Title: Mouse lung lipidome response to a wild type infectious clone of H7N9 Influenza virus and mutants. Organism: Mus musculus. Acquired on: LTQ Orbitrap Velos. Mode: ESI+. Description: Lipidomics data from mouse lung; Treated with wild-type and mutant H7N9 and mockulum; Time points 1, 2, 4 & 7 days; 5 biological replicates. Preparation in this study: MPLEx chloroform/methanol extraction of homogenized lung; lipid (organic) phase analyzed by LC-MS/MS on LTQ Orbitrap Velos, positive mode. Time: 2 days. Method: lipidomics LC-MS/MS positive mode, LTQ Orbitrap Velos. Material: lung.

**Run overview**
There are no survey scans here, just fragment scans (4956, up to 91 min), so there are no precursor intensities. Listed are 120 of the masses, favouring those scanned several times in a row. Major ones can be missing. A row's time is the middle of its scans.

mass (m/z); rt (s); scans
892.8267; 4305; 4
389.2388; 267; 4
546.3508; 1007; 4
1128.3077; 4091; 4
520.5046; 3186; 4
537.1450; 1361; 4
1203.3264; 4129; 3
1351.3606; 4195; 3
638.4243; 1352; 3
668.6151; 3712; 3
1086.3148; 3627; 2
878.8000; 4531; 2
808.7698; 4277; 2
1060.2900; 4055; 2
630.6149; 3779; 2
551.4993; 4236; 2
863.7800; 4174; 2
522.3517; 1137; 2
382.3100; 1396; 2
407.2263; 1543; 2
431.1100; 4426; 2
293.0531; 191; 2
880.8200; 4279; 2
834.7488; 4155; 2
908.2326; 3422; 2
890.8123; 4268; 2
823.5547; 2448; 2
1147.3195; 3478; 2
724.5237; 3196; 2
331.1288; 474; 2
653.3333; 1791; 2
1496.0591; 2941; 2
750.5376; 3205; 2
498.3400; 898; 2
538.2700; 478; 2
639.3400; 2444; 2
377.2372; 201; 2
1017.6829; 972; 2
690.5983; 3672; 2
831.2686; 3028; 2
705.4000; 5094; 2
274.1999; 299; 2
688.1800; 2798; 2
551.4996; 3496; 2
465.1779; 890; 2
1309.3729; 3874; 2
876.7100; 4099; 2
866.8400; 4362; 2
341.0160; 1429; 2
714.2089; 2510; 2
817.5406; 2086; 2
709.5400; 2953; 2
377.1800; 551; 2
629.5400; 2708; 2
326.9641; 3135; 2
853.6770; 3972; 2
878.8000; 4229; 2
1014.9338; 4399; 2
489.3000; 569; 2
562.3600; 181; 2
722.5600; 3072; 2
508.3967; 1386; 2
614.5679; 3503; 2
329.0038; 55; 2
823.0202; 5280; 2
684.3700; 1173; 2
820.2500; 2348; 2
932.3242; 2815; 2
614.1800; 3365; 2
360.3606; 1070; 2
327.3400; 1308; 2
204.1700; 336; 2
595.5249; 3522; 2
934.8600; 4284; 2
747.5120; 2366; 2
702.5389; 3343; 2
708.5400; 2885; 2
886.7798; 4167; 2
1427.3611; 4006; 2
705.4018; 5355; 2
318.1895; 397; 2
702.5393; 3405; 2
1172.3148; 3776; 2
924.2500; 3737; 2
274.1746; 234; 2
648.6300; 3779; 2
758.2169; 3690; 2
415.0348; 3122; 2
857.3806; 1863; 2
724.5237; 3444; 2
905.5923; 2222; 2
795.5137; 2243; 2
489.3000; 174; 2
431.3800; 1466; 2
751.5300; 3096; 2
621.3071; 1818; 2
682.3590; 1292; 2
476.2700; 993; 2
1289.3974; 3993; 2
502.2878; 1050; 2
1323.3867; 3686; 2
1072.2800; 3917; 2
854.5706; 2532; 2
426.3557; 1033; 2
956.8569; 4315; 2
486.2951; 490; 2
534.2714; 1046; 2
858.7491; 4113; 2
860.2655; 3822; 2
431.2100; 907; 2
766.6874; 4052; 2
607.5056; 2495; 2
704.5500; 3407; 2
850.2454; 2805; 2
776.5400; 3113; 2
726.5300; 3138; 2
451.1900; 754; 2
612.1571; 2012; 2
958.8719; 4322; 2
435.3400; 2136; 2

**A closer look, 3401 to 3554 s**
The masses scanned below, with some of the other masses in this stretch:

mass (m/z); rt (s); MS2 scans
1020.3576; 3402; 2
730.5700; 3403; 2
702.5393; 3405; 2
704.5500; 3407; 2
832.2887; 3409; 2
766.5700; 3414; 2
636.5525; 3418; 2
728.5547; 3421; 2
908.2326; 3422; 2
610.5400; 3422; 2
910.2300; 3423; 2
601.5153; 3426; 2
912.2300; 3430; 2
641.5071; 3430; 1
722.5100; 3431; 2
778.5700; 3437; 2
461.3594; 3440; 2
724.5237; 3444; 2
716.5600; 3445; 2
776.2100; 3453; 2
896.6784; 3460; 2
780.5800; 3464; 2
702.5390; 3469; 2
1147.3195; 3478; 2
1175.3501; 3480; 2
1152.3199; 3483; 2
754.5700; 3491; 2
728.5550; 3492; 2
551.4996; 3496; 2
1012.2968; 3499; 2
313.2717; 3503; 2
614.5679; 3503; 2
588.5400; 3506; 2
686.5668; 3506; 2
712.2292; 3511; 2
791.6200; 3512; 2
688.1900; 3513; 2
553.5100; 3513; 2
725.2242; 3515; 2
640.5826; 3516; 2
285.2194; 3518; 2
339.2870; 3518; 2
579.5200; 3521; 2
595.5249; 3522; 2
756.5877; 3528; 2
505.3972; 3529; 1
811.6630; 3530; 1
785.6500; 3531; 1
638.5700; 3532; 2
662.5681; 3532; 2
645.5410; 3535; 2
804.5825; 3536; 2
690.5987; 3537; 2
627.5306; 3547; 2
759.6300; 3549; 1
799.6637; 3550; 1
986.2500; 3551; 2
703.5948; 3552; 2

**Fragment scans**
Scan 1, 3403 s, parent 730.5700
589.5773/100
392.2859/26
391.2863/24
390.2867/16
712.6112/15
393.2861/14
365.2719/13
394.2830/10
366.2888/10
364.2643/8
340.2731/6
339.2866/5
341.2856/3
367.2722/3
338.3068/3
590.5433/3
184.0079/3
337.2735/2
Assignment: Ion formula probably C41H81NO7P+.

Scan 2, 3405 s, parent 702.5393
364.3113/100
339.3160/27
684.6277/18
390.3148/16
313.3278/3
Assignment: Ion C39H77NO7P+, likely [M+H]+ of C39H76NO7P; structure open. Likely class: Glycerophospholipids. This scan alone may not settle the call.

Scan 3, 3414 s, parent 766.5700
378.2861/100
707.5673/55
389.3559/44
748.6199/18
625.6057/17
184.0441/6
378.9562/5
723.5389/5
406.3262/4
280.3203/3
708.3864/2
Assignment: Ion formula probably C44H81NO7P+.

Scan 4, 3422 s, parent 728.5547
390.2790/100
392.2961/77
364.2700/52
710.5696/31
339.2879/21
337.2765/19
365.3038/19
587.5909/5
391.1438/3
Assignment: Fragments: 390.2790 C27H36NO+, 365.3038 C23H41O3+, 339.2879 C21H39O3+. Composition C41H79NO7P+; not identified further.

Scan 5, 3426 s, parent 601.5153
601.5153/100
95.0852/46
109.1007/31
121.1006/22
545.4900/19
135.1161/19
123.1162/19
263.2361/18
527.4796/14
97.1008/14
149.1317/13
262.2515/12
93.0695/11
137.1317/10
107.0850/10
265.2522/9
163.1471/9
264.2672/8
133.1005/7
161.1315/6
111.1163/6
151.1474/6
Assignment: Ion C39H69O4+, likely [M+H-H2O]+ of C39H70O5; structure open.

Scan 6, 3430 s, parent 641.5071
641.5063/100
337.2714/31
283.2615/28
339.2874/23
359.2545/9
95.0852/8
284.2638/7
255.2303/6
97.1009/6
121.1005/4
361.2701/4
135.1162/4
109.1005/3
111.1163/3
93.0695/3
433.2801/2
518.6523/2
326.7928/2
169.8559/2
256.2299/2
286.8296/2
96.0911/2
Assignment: Ion formula probably C39H70NaO5+.

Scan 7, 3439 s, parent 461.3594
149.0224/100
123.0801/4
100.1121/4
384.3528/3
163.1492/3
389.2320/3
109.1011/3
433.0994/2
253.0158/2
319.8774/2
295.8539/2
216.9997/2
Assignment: Fragment formulas: 149.0224 C8H5O3+, 123.0801 C8H11O+. Ion formula probably C29H49O4+.
Chance of each structure for C29H48O4 [M+H]+: 1-O-decyl 2-O-undecyl benzene-1,2-dicarboxylate, CCCCCCCCCCCOC(=O)c1ccccc1C(=O)OCCCCCCCCCC (0.13) | 1-O-decyl 2-O-(9-methyldecyl) benzene-1,2-dicarboxylate, CCCCCCCCCCOC(=O)c1ccccc1C(=O)OCCCCCCCCC(C)C (0.06) | 1-O-hexadecyl 2-O-(3-methylbutyl) benzene-1,2-dicarboxylate, CCCCCCCCCCCCCCCCOC(=O)c1ccccc1C(=O)OCCC(C)C (0.04) | 2-O-(8-methylnonyl) 1-O-undecyl benzene-1,2-dicarboxylate, CCCCCCCCCCCOC(=O)c1ccccc1C(=O)OCCCCCCCC(C)C (0.04) | 2-O-hexan-3-yl 1-O-pentadecyl benzene-1,2-dicarboxylate, CCCCCCCCCCCCCCCOC(=O)c1ccccc1C(=O)OC(CC)CCC (0.03) | not listed (0.70)

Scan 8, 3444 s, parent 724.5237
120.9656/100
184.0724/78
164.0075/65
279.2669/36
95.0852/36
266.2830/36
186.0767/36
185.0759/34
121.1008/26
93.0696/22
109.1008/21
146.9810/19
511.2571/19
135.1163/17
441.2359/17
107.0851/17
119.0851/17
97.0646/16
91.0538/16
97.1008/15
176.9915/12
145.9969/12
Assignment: Ion formula probably C41H75NO7P+. This scan alone may not settle the call.

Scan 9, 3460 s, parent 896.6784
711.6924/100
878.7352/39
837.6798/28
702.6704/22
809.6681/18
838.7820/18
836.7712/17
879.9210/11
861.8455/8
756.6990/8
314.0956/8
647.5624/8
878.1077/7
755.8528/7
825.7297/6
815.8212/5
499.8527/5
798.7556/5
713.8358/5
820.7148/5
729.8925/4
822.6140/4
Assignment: Ion formula probably C49H95NNaO11+. Another ion of the same compound would help confirm this.

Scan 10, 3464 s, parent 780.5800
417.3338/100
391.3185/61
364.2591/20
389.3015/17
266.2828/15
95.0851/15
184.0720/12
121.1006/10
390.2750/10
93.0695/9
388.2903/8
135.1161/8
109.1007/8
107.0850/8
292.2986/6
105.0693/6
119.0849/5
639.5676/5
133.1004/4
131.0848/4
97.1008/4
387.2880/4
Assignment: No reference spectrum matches. No formula scored well. Fragments with one fitting formula: 135.1161 C10H15+, 121.1006 C9H13+, 109.1007 C8H13+, 95.0851 C7H11+, 93.0695 C7H9+.

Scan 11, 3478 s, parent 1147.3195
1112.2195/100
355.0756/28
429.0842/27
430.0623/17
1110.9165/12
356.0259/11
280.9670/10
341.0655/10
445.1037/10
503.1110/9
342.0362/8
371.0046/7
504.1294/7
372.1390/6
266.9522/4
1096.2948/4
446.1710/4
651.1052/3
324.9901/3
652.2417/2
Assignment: Fragments: 503.1110 C31H19O7+, 355.0756 C17H16NaO7+, 341.0655 C18H13O7+. Ion formula probably C54H60NaO26+. Some main peaks are unassigned, so the spectrum may be mixed.

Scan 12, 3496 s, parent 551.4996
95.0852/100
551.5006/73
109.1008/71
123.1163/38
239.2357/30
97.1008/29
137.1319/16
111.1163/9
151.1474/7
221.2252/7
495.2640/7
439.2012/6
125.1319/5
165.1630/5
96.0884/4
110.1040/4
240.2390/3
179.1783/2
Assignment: Composition C35H67O4+; not identified further. Likely class: Glycerolipids.

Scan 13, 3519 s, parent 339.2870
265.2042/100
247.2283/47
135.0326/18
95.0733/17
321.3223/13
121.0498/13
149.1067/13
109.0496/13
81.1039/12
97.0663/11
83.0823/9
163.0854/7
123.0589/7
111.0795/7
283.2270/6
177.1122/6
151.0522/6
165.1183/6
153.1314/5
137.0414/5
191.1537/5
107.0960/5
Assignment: Composition C21H39O3+; not identified further. This scan alone may not settle the call. Some main peaks are unassigned, so the spectrum may be mixed.

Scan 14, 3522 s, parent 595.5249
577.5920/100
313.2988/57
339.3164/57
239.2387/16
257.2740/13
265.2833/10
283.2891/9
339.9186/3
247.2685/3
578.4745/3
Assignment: Composition C37H71O5+; not identified further. This scan alone may not settle the call. Some main peaks are unassigned, so the spectrum may be mixed.

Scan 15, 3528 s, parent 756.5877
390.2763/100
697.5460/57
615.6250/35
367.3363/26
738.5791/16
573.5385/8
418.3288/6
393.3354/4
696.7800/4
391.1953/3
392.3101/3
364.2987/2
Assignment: Composition C43H83NO7P+; not identified further. Likely class: Glycerophospholipids. This scan alone may not settle the call.

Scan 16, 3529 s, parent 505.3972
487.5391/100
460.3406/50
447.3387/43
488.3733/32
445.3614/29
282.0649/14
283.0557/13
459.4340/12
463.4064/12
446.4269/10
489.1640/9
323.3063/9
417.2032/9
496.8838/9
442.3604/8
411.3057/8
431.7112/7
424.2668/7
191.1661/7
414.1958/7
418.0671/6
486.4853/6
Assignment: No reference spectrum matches. No formula scored well. Losses from the precursor: NH3 to 488.3733, C2H7N to 460.3406.

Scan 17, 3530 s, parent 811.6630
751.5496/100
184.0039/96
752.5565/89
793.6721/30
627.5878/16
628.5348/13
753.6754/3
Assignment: Ion formula probably C47H92N2O6P+. This scan alone may not settle the call. Some main peaks are unassigned, so the spectrum may be mixed.

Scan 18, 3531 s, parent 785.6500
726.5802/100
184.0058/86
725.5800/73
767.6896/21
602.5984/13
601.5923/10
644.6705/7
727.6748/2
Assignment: Ion formula probably C45H90N2O6P+.

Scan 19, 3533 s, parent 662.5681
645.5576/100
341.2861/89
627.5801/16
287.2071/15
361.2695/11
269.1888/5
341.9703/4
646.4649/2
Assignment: Composition C41H76NO5+; not identified further. This scan alone may not settle the call. Some main peaks are unassigned, so the spectrum may be mixed.

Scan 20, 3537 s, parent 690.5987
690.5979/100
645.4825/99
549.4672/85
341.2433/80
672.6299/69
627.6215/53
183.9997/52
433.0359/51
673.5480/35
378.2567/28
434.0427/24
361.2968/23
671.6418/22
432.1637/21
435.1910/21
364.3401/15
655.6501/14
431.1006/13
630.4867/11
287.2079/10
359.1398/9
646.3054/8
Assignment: Ion formula probably C43H80NO5+. This scan alone may not settle the call. Some main peaks are unassigned, so the spectrum may be mixed.

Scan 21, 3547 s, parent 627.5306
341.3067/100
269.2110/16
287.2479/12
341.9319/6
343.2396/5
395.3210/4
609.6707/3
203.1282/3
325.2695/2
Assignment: Composition C41H71O4+; not identified further. This scan alone may not settle the call.

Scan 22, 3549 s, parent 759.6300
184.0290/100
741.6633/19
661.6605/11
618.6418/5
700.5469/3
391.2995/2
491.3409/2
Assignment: Ion formula probably C43H88N2O6P+. This scan alone may not settle the call.

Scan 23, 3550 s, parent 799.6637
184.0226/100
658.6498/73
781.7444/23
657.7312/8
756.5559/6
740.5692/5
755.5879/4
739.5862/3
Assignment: Ion formula probably C46H92N2O6P+. This scan alone may not settle the call.

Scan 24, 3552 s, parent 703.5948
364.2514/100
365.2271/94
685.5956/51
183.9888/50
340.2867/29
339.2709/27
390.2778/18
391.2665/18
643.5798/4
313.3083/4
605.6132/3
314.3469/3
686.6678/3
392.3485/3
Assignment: Ion formula probably C43H79N2O5+. Another ion of the same compound would help confirm this.

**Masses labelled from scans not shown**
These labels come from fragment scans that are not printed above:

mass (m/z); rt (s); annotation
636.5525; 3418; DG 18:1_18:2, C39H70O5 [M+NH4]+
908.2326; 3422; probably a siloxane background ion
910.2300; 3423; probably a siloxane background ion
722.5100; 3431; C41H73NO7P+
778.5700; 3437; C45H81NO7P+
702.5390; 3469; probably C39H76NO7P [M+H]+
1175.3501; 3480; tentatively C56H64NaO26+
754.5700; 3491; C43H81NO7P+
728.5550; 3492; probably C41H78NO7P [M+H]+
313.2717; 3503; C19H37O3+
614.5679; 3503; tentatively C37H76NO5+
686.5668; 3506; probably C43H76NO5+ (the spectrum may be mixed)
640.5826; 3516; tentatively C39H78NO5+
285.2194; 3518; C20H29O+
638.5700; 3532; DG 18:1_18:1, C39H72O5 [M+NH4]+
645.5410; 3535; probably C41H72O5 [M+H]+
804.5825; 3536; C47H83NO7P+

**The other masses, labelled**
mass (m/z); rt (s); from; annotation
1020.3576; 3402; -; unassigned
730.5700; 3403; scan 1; tentatively C41H81NO7P+
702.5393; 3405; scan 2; probably C39H76NO7P [M+H]+
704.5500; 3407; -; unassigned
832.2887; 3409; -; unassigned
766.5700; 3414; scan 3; tentatively C44H81NO7P+
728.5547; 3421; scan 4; probably C41H79NO7P+
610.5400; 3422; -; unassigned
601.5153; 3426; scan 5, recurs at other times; probably C39H70O5 [M+H-H2O]+ (perhaps background, or a peak's tail)
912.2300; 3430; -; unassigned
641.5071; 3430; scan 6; tentatively C39H70NaO5+
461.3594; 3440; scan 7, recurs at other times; tentatively C29H49O4+ (perhaps background, or a peak's tail)
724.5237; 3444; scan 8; tentatively C41H75NO7P+
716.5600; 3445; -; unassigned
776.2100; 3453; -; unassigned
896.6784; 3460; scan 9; tentatively C49H95NNaO11+
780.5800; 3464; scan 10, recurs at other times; unassigned (perhaps background, or a peak's tail)
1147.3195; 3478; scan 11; tentatively C54H60NaO26+ (the spectrum may be mixed)
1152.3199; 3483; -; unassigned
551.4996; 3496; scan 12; C35H67O4+
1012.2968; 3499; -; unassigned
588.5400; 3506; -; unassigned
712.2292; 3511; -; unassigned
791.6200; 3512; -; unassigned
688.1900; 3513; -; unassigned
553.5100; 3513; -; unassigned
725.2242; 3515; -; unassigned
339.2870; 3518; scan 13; probably C21H39O3+ (the spectrum may be mixed)
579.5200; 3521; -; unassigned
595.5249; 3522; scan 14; probably C37H71O5+ (the spectrum may be mixed)
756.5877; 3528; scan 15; probably C43H83NO7P+
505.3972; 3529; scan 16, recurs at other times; unassigned (perhaps background, or a peak's tail)
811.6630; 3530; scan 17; tentatively C47H92N2O6P+ (the spectrum may be mixed)
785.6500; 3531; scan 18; tentatively C45H90N2O6P+
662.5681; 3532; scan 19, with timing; probably [M+NH4]+ of the molecule that gives 645.5410 (C41H72O5)
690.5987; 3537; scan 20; tentatively C43H80NO5+ (the spectrum may be mixed)
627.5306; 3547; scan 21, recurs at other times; probably C41H71O4+ (perhaps background, or a peak's tail)
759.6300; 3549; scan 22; tentatively C43H88N2O6P+
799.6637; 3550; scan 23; tentatively C46H92N2O6P+
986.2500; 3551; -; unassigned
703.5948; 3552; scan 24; tentatively C43H79N2O5+

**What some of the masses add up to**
- At 3535 s, 2 masses probably come from one molecule, C41H72O5: 645.5410 [M+H]+ and 662.5681 [M+NH4]+.